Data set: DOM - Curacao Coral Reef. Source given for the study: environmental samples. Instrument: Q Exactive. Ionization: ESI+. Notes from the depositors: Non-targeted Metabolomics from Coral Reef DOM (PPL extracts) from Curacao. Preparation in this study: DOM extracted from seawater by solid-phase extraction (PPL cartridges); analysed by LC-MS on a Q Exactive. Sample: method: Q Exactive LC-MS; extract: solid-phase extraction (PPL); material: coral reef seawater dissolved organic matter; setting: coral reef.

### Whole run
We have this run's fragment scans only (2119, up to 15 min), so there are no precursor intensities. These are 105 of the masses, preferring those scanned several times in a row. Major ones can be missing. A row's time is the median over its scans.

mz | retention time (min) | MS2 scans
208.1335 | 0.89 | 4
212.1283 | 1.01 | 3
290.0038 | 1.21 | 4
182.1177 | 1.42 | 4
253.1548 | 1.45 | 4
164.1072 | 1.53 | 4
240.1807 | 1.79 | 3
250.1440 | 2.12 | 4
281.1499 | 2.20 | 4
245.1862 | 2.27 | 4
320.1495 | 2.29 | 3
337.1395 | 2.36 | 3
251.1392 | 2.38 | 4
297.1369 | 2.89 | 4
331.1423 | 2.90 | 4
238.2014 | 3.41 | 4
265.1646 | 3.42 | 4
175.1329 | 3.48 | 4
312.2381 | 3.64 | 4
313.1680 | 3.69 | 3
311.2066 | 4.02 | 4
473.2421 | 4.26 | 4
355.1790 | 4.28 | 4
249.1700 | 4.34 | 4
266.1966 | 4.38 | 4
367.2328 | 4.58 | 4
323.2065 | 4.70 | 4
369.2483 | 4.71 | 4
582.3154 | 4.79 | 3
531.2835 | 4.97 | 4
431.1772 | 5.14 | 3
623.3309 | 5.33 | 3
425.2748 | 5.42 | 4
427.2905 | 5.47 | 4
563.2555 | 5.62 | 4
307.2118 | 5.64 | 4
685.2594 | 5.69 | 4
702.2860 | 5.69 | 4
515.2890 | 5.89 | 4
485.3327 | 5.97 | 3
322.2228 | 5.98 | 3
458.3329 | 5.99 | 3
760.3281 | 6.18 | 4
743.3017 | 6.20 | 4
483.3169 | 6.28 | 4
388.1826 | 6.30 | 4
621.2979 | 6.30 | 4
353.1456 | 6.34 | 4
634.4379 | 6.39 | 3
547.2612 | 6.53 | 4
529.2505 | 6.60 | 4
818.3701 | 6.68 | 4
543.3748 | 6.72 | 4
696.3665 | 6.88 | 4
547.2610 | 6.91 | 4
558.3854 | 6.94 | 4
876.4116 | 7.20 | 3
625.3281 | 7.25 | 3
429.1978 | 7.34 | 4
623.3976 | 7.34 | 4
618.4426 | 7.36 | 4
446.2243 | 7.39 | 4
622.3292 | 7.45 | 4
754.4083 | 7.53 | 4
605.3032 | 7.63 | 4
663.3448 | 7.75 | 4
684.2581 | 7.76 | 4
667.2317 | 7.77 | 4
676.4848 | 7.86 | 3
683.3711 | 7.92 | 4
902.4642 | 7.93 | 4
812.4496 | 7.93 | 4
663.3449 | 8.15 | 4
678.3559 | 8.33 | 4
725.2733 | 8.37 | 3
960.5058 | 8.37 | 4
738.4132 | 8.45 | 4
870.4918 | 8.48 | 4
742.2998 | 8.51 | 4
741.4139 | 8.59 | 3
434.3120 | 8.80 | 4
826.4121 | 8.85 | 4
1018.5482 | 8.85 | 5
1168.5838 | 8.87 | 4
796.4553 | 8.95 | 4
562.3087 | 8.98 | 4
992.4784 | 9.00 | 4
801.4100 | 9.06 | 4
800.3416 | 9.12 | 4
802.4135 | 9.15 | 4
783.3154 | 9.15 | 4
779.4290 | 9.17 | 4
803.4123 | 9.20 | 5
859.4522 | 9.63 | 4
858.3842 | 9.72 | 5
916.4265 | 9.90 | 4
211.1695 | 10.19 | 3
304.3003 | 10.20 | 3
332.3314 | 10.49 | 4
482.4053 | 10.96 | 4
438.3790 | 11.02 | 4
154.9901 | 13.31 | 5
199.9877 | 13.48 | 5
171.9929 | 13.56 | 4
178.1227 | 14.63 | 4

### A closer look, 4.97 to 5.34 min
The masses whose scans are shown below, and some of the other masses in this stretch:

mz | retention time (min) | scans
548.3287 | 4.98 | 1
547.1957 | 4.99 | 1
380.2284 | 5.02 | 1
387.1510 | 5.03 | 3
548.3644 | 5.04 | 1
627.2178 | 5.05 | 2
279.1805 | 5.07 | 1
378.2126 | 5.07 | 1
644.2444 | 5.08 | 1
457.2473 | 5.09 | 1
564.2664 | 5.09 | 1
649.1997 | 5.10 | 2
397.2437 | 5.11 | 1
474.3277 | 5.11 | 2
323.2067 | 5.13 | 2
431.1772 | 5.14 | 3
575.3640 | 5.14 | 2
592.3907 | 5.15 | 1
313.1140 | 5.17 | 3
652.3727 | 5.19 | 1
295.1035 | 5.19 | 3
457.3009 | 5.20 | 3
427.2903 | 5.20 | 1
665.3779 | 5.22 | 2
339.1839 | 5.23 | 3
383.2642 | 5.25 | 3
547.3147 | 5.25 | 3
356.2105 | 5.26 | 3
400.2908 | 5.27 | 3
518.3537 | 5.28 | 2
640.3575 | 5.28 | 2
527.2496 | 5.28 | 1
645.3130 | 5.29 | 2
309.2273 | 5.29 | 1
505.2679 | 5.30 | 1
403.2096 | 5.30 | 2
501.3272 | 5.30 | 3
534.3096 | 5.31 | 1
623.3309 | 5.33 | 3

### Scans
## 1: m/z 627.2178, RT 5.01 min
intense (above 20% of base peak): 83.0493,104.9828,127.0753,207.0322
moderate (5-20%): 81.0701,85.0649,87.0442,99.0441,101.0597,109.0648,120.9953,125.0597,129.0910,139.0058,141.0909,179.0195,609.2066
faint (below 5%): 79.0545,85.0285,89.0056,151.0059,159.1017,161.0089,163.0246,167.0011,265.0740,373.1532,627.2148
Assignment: By mass alone: 141.0909 C8H13O2+, 129.0910 C7H13O2+, 127.0753 C7H11O2+, 125.0597 C7H9O2+, 109.0648 C7H9O+, 101.0597 C5H9O2+, 99.0441 C5H7O2+, 87.0442 C4H7O2+, 85.0649 C5H9O+, 83.0493 C5H7O+, 81.0701 C6H9+.

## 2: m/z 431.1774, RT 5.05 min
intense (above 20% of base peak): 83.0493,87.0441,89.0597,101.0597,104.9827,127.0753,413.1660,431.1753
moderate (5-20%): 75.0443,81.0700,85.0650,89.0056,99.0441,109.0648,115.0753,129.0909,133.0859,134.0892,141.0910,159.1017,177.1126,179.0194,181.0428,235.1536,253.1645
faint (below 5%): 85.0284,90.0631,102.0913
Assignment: Precursor loses H2O to 413.1660. By mass alone: 159.1017 C8H15O3+, 141.0910 C8H13O2+, 133.0859 C6H13O3+, 129.0909 C7H13O2+, 127.0753 C7H11O2+, 115.0753 C6H11O2+, 109.0648 C7H9O+, 101.0597 C5H9O2+, 99.0441 C5H7O2+, 89.0597 C4H9O2+, 87.0441 C4H7O2+, 85.0650 C5H9O+, 83.0493 C5H7O+, 81.0700 C6H9+, 75.0443 C3H7O2+.

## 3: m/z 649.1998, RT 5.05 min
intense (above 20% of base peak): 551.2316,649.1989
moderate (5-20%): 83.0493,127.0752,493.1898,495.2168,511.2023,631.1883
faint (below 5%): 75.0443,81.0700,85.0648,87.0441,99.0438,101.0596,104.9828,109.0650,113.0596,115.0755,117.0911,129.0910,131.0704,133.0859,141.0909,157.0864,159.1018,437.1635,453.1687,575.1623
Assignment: Precursor loses H2O to 631.1883. By mass alone: 159.1018 C8H15O3+, 157.0864 C8H13O3+, 141.0909 C8H13O2+, 133.0859 C6H13O3+, 131.0704 C6H11O3+, 129.0910 C7H13O2+, 127.0752 C7H11O2+, 117.0911 C6H13O2+, 115.0755 C6H11O2+, 113.0596 C6H9O2+, 109.0650 C7H9O+, 101.0596 C5H9O2+, 99.0438 C5H7O2+, 87.0441 C4H7O2+, 85.0648 C5H9O+, 83.0493 C5H7O+, 81.0700 C6H9+, 75.0443 C3H7O2+.

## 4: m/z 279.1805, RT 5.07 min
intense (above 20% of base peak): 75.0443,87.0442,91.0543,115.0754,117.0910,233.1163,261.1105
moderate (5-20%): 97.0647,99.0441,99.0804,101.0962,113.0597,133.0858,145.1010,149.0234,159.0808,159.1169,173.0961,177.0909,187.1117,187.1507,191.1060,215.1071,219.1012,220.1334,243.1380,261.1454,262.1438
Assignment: Tentative composition C13H27O6+. (p = 0.72).
Assigned peaks: 191.1060: C12H15O2+ | 177.0909: C11H13O2+ | 159.1169: C12H15+ | 145.1010: C11H13+ | 133.0858: C6H13O3+ | 117.0910: C6H13O2+ | 115.0754: C6H11O2+ | 113.0597: C6H9O2+ | 101.0962: C6H13O+ | 99.0804: C6H11O+ | 99.0441: C5H7O2+ | 97.0647: C6H9O+ | 91.0543: C7H7+ | 87.0442: C4H7O2+ | 75.0443: C3H7O2+

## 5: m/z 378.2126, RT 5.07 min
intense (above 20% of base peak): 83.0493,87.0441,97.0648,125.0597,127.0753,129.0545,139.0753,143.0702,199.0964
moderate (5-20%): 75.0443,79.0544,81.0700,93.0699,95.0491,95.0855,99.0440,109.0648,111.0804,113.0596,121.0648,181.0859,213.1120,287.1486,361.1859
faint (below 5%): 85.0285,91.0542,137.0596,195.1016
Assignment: Tentatively C(OCC(COCC1CO1)(COCC1CO1)COCC1CO1)C1CO1 or a related isomer (C17H28O8, [M+NH4]+). (p = 0.51).
Possible structures for C17H28O8 [M+NH4]+ (probability): C(OCC(COCC1CO1)(COCC1CO1)COCC1CO1)C1CO1, p=0.18 | other, p=0.82
Assigned peaks: 361.1859: C17H29O8+ (loss of NH3) | 287.1486: C14H23O6+ (loss of C3H9NO2) | 213.1120: C11H17O4+ | 199.0964: C10H15O4+ | 181.0859: C10H13O3+ | 143.0702: C7H11O3+ | 139.0753: C8H11O2+ | 137.0596: C8H9O2+ | 129.0545: C6H9O3+ | 127.0753: C7H11O2+ | 125.0597: C7H9O2+ | 121.0648: C8H9O+ | 113.0596: C6H9O2+ | 111.0804: C7H11O+ | 109.0648: C7H9O+ | 99.0440: C5H7O2+ | 97.0648: C6H9O+ | 95.0855: C7H11+ | 95.0491: C6H7O+ | 93.0699: C7H9+ | 87.0441: C4H7O2+ | 83.0493: C5H7O+ | 81.0700: C6H9+ | 79.0544: C6H7+ | 75.0443: C3H7O2+

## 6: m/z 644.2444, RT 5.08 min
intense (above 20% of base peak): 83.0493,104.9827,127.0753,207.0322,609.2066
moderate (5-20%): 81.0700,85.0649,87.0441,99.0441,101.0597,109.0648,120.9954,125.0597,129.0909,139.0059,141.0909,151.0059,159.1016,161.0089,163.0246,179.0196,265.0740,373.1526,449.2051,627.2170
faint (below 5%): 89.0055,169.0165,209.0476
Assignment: Precursor loses NH3 to 627.2170, H2O + NH3 to 609.2066. By mass alone: 159.1016 C8H15O3+, 141.0909 C8H13O2+, 129.0909 C7H13O2+, 127.0753 C7H11O2+, 125.0597 C7H9O2+, 109.0648 C7H9O+, 101.0597 C5H9O2+, 99.0441 C5H7O2+, 87.0441 C4H7O2+, 85.0649 C5H9O+, 83.0493 C5H7O+, 81.0700 C6H9+.

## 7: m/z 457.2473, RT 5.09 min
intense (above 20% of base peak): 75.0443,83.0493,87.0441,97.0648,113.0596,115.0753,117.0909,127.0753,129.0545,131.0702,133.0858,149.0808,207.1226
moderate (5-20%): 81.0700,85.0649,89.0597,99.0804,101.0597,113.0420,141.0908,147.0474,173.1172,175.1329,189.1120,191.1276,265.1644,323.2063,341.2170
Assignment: By mass alone: 173.1172 C9H17O3+, 149.0808 C6H13O4+, 141.0908 C8H13O2+, 133.0858 C6H13O3+, 131.0702 C6H11O3+, 129.0545 C6H9O3+, 127.0753 C7H11O2+, 117.0909 C6H13O2+, 115.0753 C6H11O2+, 113.0596 C6H9O2+, 101.0597 C5H9O2+, 99.0804 C6H11O+, 97.0648 C6H9O+, 89.0597 C4H9O2+, 87.0441 C4H7O2+, 85.0649 C5H9O+, 83.0493 C5H7O+, 81.0700 C6H9+, 75.0443 C3H7O2+. Ranked ion formulas (unconfirmed): C20H43O7P2+, score 0.18.

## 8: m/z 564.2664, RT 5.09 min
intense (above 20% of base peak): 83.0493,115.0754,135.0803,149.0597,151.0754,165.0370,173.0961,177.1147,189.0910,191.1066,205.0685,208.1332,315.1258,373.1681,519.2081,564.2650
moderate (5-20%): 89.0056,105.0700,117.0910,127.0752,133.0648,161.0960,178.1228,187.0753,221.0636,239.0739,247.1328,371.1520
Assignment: Precursor loses C2H7N to 519.2081. Ranked ion formulas (unconfirmed): C26H46NO8S2+, score 0.71. The first would be C26H45NO8S2 as [M+H]+. Under C26H46NO8S2+: assigned ions: 519.2081 C24H39O8S2+, 373.1681 C18H29O6S+, 371.1520 C18H27O6S+, 315.1258 C15H23O5S+, 247.1328 C15H19O3+, 239.0739 C12H15O3S+, 221.0636 C12H13O2S+, 208.1332 C12H18NO2+, 205.0685 C12H13OS+, 191.1066 C12H15O2+, 189.0910 C12H13O2+, 187.0753 C12H11O2+, 178.1228 C11H16NO+, 173.0961 C12H13O+, 165.0370 C9H9OS+, 161.0960 C11H13O+, 151.0754 C9H11O2+, 149.0597 C9H9O2+, 135.0803 C9H11O+, 133.0648 C9H9O+, 127.0752 C7H11O2+, 117.0910 C6H13O2+, 115.0754 C6H11O2+, 105.0700 C8H9+, 89.0056 C3H5OS+, 83.0493 C5H7O+.

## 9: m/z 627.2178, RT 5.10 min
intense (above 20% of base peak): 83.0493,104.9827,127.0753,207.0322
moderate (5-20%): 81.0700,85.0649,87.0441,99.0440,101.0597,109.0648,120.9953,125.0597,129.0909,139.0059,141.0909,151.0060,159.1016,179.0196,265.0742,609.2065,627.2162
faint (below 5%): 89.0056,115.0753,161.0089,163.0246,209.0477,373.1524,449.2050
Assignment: By mass alone: 159.1016 C8H15O3+, 141.0909 C8H13O2+, 129.0909 C7H13O2+, 127.0753 C7H11O2+, 125.0597 C7H9O2+, 109.0648 C7H9O+, 101.0597 C5H9O2+, 99.0440 C5H7O2+, 87.0441 C4H7O2+, 85.0649 C5H9O+, 83.0493 C5H7O+, 81.0700 C6H9+.

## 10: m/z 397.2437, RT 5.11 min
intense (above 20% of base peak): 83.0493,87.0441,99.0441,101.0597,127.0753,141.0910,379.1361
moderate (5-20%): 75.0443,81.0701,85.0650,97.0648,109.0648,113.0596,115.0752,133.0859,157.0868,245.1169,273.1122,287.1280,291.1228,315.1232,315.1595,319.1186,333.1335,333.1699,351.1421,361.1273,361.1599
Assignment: C18H37O9+; most likely C18H36O9 as [M+H]+. No structure assigned. (p = 0.81).
Assigned peaks: 157.0868: C8H13O3+ | 141.0910: C8H13O2+ | 133.0859: C6H13O3+ | 127.0753: C7H11O2+ | 115.0752: C6H11O2+ | 113.0596: C6H9O2+ | 109.0648: C7H9O+ | 101.0597: C5H9O2+ | 99.0441: C5H7O2+ | 97.0648: C6H9O+ | 87.0441: C4H7O2+ | 85.0650: C5H9O+ | 83.0493: C5H7O+ | 81.0701: C6H9+ | 75.0443: C3H7O2+

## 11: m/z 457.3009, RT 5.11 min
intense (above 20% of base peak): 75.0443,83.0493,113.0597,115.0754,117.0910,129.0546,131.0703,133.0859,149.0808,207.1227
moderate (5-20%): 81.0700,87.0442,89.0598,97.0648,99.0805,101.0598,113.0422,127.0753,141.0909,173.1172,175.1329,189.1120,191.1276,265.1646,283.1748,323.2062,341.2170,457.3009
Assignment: C21H45O10+; most likely C21H44O10 as [M+H]+. No structure assigned. (p = 0.89).
Assigned peaks: 457.3009: C21H45O10+ (precursor) | 341.2170: C15H33O8+ | 323.2062: C15H31O7+ | 283.1748: C12H27O7+ | 265.1646: C12H25O6+ | 207.1227: C9H19O5+ | 191.1276: C9H19O4+ | 189.1120: C9H17O4+ | 175.1329: C9H19O3+ | 173.1172: C9H17O3+ | 149.0808: C6H13O4+ | 141.0909: C8H13O2+ | 133.0859: C6H13O3+ | 131.0703: C6H11O3+ | 129.0546: C6H9O3+ | 127.0753: C7H11O2+ | 117.0910: C6H13O2+ | 115.0754: C6H11O2+ | 113.0597: C6H9O2+ | 101.0598: C5H9O2+ | 99.0805: C6H11O+ | 97.0648: C6H9O+ | 89.0598: C4H9O2+ | 87.0442: C4H7O2+ | 83.0493: C5H7O+ | 81.0700: C6H9+ | 75.0443: C3H7O2+

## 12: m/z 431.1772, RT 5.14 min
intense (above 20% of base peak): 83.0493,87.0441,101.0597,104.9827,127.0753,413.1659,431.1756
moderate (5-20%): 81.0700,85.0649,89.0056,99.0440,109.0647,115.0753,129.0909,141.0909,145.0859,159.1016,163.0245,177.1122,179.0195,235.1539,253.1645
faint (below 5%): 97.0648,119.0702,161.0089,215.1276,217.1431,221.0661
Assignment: Precursor loses H2O to 413.1659. By mass alone: 159.1016 C8H15O3+, 145.0859 C7H13O3+, 141.0909 C8H13O2+, 129.0909 C7H13O2+, 127.0753 C7H11O2+, 115.0753 C6H11O2+, 109.0647 C7H9O+, 101.0597 C5H9O2+, 99.0440 C5H7O2+, 87.0441 C4H7O2+, 85.0649 C5H9O+, 83.0493 C5H7O+, 81.0700 C6H9+.

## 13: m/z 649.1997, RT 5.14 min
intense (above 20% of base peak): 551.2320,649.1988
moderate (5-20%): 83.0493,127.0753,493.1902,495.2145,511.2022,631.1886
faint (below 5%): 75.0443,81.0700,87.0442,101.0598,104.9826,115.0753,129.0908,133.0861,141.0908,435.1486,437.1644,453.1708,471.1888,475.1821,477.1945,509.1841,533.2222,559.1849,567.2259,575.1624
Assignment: Precursor loses H2O to 631.1886. By mass alone: 141.0908 C8H13O2+, 133.0861 C6H13O3+, 129.0908 C7H13O2+, 127.0753 C7H11O2+, 115.0753 C6H11O2+, 101.0598 C5H9O2+, 87.0442 C4H7O2+, 83.0493 C5H7O+, 81.0700 C6H9+, 75.0443 C3H7O2+.

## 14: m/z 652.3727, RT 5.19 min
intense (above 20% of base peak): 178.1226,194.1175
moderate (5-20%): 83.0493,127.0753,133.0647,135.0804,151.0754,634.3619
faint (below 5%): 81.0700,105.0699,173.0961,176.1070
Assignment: Precursor loses H2O to 634.3619. By mass alone: 135.0804 C9H11O+, 127.0753 C7H11O2+, 83.0493 C5H7O+. Ranked ion formulas (unconfirmed): C31H58NO11S+, score 0.24; C38H51N3NaO5+, score 0.12.

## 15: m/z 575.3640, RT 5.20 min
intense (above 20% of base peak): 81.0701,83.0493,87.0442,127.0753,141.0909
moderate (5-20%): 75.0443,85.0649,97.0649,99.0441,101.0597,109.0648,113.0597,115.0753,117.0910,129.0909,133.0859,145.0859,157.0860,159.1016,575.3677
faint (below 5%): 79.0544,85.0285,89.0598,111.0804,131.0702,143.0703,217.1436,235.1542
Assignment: Composition C26H55O13+; not identified further. This ion alone may not settle the call. (p = 0.94).
Assigned peaks: 575.3677: C26H55O13+ (precursor) | 217.1436: C11H21O4+ | 159.1016: C8H15O3+ | 157.0860: C8H13O3+ | 145.0859: C7H13O3+ | 143.0703: C7H11O3+ | 141.0909: C8H13O2+ | 133.0859: C6H13O3+ | 131.0702: C6H11O3+ | 129.0909: C7H13O2+ | 127.0753: C7H11O2+ | 117.0910: C6H13O2+ | 115.0753: C6H11O2+ | 113.0597: C6H9O2+ | 111.0804: C7H11O+ | 109.0648: C7H9O+ | 101.0597: C5H9O2+ | 99.0441: C5H7O2+ | 97.0649: C6H9O+ | 87.0442: C4H7O2+ | 85.0649: C5H9O+ | 83.0493: C5H7O+ | 81.0701: C6H9+ | 79.0544: C6H7+ | 75.0443: C3H7O2+

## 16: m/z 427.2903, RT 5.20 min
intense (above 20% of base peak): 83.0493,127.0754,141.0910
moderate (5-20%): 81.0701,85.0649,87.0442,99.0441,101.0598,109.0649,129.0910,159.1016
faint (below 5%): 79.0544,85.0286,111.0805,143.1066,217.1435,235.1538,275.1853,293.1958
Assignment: C20H43O9+; most likely C20H42O9 as [M+H]+. No structure assigned. (p = 0.80).
Possible structures for C20H42O9 [M+H]+ (probability): CC(O)COCC(COCC(C)O)(COCC(C)O)COCC(C)OCC(C)O, p=0.44 | CC(O)COCC(CO)(COCC(C)OCC(C)O)COCC(C)OCC(C)O, p=0.18 | other, p=0.38
Assigned peaks: 293.1958: C14H29O6+ | 159.1016: C8H15O3+ | 141.0910: C8H13O2+ | 129.0910: C7H13O2+ | 127.0754: C7H11O2+ | 109.0649: C7H9O+ | 101.0598: C5H9O2+ | 99.0441: C5H7O2+ | 87.0442: C4H7O2+ | 85.0649: C5H9O+ | 83.0493: C5H7O+ | 81.0701: C6H9+

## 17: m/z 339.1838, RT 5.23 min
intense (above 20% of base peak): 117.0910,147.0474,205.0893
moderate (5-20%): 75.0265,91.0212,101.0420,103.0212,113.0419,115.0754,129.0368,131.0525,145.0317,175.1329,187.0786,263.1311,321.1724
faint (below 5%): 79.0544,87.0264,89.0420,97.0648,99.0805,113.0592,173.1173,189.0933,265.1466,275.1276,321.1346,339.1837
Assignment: Tentative composition C15H31O6S+. This ion alone may not settle the call. (p = 0.76).
Assigned peaks: 339.1837: C15H31O6S+ (precursor) | 321.1724: C15H29O5S+ (loss of H2O) | 263.1311: C12H23O4S+ (loss of C3H8O2) | 205.0893: C9H17O3S+ | 175.1329: C9H19O3+ | 147.0474: C6H11O2S+ | 145.0317: C6H9O2S+ | 131.0525: C6H11OS+ | 129.0368: C6H9OS+ | 117.0910: C6H13O2+ | 115.0754: C6H11O2+ | 113.0419: C6H9S+ | 103.0212: C4H7OS+ | 101.0420: C5H9S+ | 97.0648: C6H9O+ | 91.0212: C3H7OS+ | 87.0264: C4H7S+ | 75.0265: C3H7S+

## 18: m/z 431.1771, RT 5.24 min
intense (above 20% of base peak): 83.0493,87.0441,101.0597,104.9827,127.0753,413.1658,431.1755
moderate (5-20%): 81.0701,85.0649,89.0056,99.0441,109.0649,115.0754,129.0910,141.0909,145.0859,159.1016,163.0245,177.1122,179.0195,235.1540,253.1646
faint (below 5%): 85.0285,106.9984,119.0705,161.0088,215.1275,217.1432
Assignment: Precursor loses H2O to 413.1658. By mass alone: 159.1016 C8H15O3+, 145.0859 C7H13O3+, 141.0909 C8H13O2+, 129.0910 C7H13O2+, 127.0753 C7H11O2+, 115.0754 C6H11O2+, 109.0649 C7H9O+, 101.0597 C5H9O2+, 99.0441 C5H7O2+, 87.0441 C4H7O2+, 85.0649 C5H9O+, 83.0493 C5H7O+, 81.0701 C6H9+. Ranked ion formulas (unconfirmed): C17H35O8S2+, score 0.16.

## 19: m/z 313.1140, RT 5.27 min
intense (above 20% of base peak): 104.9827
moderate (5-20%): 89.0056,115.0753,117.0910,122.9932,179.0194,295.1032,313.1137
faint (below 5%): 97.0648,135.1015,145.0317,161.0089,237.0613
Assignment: C12H25O5S2+; most likely C12H24O5S2 as [M+H]+. No structure assigned. (p = 0.95).
Assigned peaks: 313.1137: C12H25O5S2+ (precursor) | 295.1032: C12H23O4S2+ (loss of H2O) | 237.0613: C9H17O3S2+ (loss of C3H8O2) | 179.0194: C6H11O2S2+ | 161.0089: C6H9OS2+ | 122.9932: C3H7OS2+ | 117.0910: C6H13O2+ | 115.0753: C6H11O2+ | 89.0056: C3H5OS+

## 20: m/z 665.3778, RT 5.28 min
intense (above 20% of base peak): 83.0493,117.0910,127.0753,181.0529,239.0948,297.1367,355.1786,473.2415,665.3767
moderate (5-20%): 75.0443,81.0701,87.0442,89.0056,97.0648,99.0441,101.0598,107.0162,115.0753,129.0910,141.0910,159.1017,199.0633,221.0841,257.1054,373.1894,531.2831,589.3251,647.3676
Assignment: Precursor loses H2O to 647.3676. By mass alone: 159.1017 C8H15O3+, 141.0910 C8H13O2+, 129.0910 C7H13O2+, 127.0753 C7H11O2+, 117.0910 C6H13O2+, 115.0753 C6H11O2+, 101.0598 C5H9O2+, 99.0441 C5H7O2+, 97.0648 C6H9O+, 87.0442 C4H7O2+, 83.0493 C5H7O+, 81.0701 C6H9+, 75.0443 C3H7O2+. Ranked ion formulas (unconfirmed): C36H54N2NaO8+, score 0.36; C29H61O14S+, score 0.15.

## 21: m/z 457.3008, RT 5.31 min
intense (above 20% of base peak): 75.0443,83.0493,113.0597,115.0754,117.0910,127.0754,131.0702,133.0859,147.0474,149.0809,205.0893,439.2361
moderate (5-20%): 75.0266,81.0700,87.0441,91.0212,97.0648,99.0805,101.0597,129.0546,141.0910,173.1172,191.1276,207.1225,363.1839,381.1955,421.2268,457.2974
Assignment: C21H45O10+; most likely C21H44O10 as [M+H]+. No structure assigned. A better scan would help confirm this. (p = 0.77).
Assigned peaks: 457.2974: C21H45O10+ (precursor) | 207.1225: C9H19O5+ | 191.1276: C9H19O4+ | 173.1172: C9H17O3+ | 149.0809: C6H13O4+ | 141.0910: C8H13O2+ | 133.0859: C6H13O3+ | 131.0702: C6H11O3+ | 129.0546: C6H9O3+ | 127.0754: C7H11O2+ | 117.0910: C6H13O2+ | 115.0754: C6H11O2+ | 113.0597: C6H9O2+ | 101.0597: C5H9O2+ | 99.0805: C6H11O+ | 97.0648: C6H9O+ | 87.0441: C4H7O2+ | 83.0493: C5H7O+ | 81.0700: C6H9+ | 75.0443: C3H7O2+

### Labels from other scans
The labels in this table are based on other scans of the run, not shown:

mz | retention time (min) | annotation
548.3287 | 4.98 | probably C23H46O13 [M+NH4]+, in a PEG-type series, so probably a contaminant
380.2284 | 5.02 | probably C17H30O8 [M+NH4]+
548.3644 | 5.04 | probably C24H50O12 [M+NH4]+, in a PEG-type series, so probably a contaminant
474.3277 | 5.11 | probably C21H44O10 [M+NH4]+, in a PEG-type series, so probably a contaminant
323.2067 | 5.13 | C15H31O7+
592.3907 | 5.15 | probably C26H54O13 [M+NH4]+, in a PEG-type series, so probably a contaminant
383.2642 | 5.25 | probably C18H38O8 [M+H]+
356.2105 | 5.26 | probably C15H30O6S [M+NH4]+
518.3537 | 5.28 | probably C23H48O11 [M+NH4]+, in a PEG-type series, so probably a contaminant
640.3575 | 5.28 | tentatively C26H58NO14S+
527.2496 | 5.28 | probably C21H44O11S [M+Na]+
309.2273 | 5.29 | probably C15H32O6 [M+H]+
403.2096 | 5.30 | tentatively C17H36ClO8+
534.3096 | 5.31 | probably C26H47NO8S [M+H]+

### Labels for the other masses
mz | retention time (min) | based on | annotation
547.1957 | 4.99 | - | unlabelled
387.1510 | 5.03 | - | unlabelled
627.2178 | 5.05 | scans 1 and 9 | unlabelled
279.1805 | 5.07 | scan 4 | tentatively C13H27O6+
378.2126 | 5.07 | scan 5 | tentatively C(OCC(COCC1CO1)(COCC1CO1)COCC1CO1)C1CO1 or an isomer, C17H28O8 [M+NH4]+, usually a lab contaminant
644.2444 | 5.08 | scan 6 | unlabelled
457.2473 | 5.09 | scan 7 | unlabelled
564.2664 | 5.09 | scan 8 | unlabelled
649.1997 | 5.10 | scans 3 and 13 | unlabelled
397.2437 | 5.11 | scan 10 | probably C18H36O9 [M+H]+
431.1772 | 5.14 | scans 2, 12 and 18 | unlabelled
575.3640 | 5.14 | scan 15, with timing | probably [M+H]+ of the molecule that gives 592.3907 (C26H54O13), in a PEG-type series, so probably a contaminant
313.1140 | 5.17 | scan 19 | probably C12H24O5S2 [M+H]+
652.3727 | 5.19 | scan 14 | unlabelled
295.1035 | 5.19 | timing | probably [M+H-H2O]+ of the molecule that gives 313.1140 (C12H24O5S2)
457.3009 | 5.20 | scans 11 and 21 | probably C21H44O10 [M+H]+
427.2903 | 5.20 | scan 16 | probably C20H42O9 [M+H]+
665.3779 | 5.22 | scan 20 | unlabelled
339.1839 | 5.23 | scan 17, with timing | probably [M+H]+ of the molecule that gives 356.2105 (C15H30O6S)
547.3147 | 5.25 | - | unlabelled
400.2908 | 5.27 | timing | probably [M+NH4]+ of the molecule that gives 383.2642 (C18H38O8)
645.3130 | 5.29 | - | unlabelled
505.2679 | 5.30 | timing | probably [M+H]+ of the molecule that gives 527.2496 (C21H44O11S)
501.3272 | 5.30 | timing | probably [M+H]+ of the molecule that gives 518.3537 (C23H48O11), in a PEG-type series, so probably a contaminant
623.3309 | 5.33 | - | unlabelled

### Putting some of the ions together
- At 5.15 min, 2 masses probably come from one molecule, C26H54O13, in a PEG-type series, so probably a contaminant: 592.3907 [M+NH4]+ and 575.3640 [M+H]+.
- At 5.17 min, 2 masses probably come from one molecule, C12H24O5S2: 313.1140 [M+H]+ and 295.1035 [M+H-H2O]+.
- At 5.25 min, 2 masses probably come from one molecule, C18H38O8: 383.2642 [M+H]+ and 400.2908 [M+NH4]+.
- At 5.26 min, 2 masses probably come from one molecule, C15H30O6S: 356.2105 [M+NH4]+ and 339.1839 [M+H]+.
- At 5.28 min, 2 masses probably come from one molecule, C23H48O11, in a PEG-type series, so probably a contaminant: 518.3537 [M+NH4]+ and 501.3272 [M+H]+.
- At 5.28 min, 2 masses probably come from one molecule, C21H44O11S: 527.2496 [M+Na]+ and 505.2679 [M+H]+.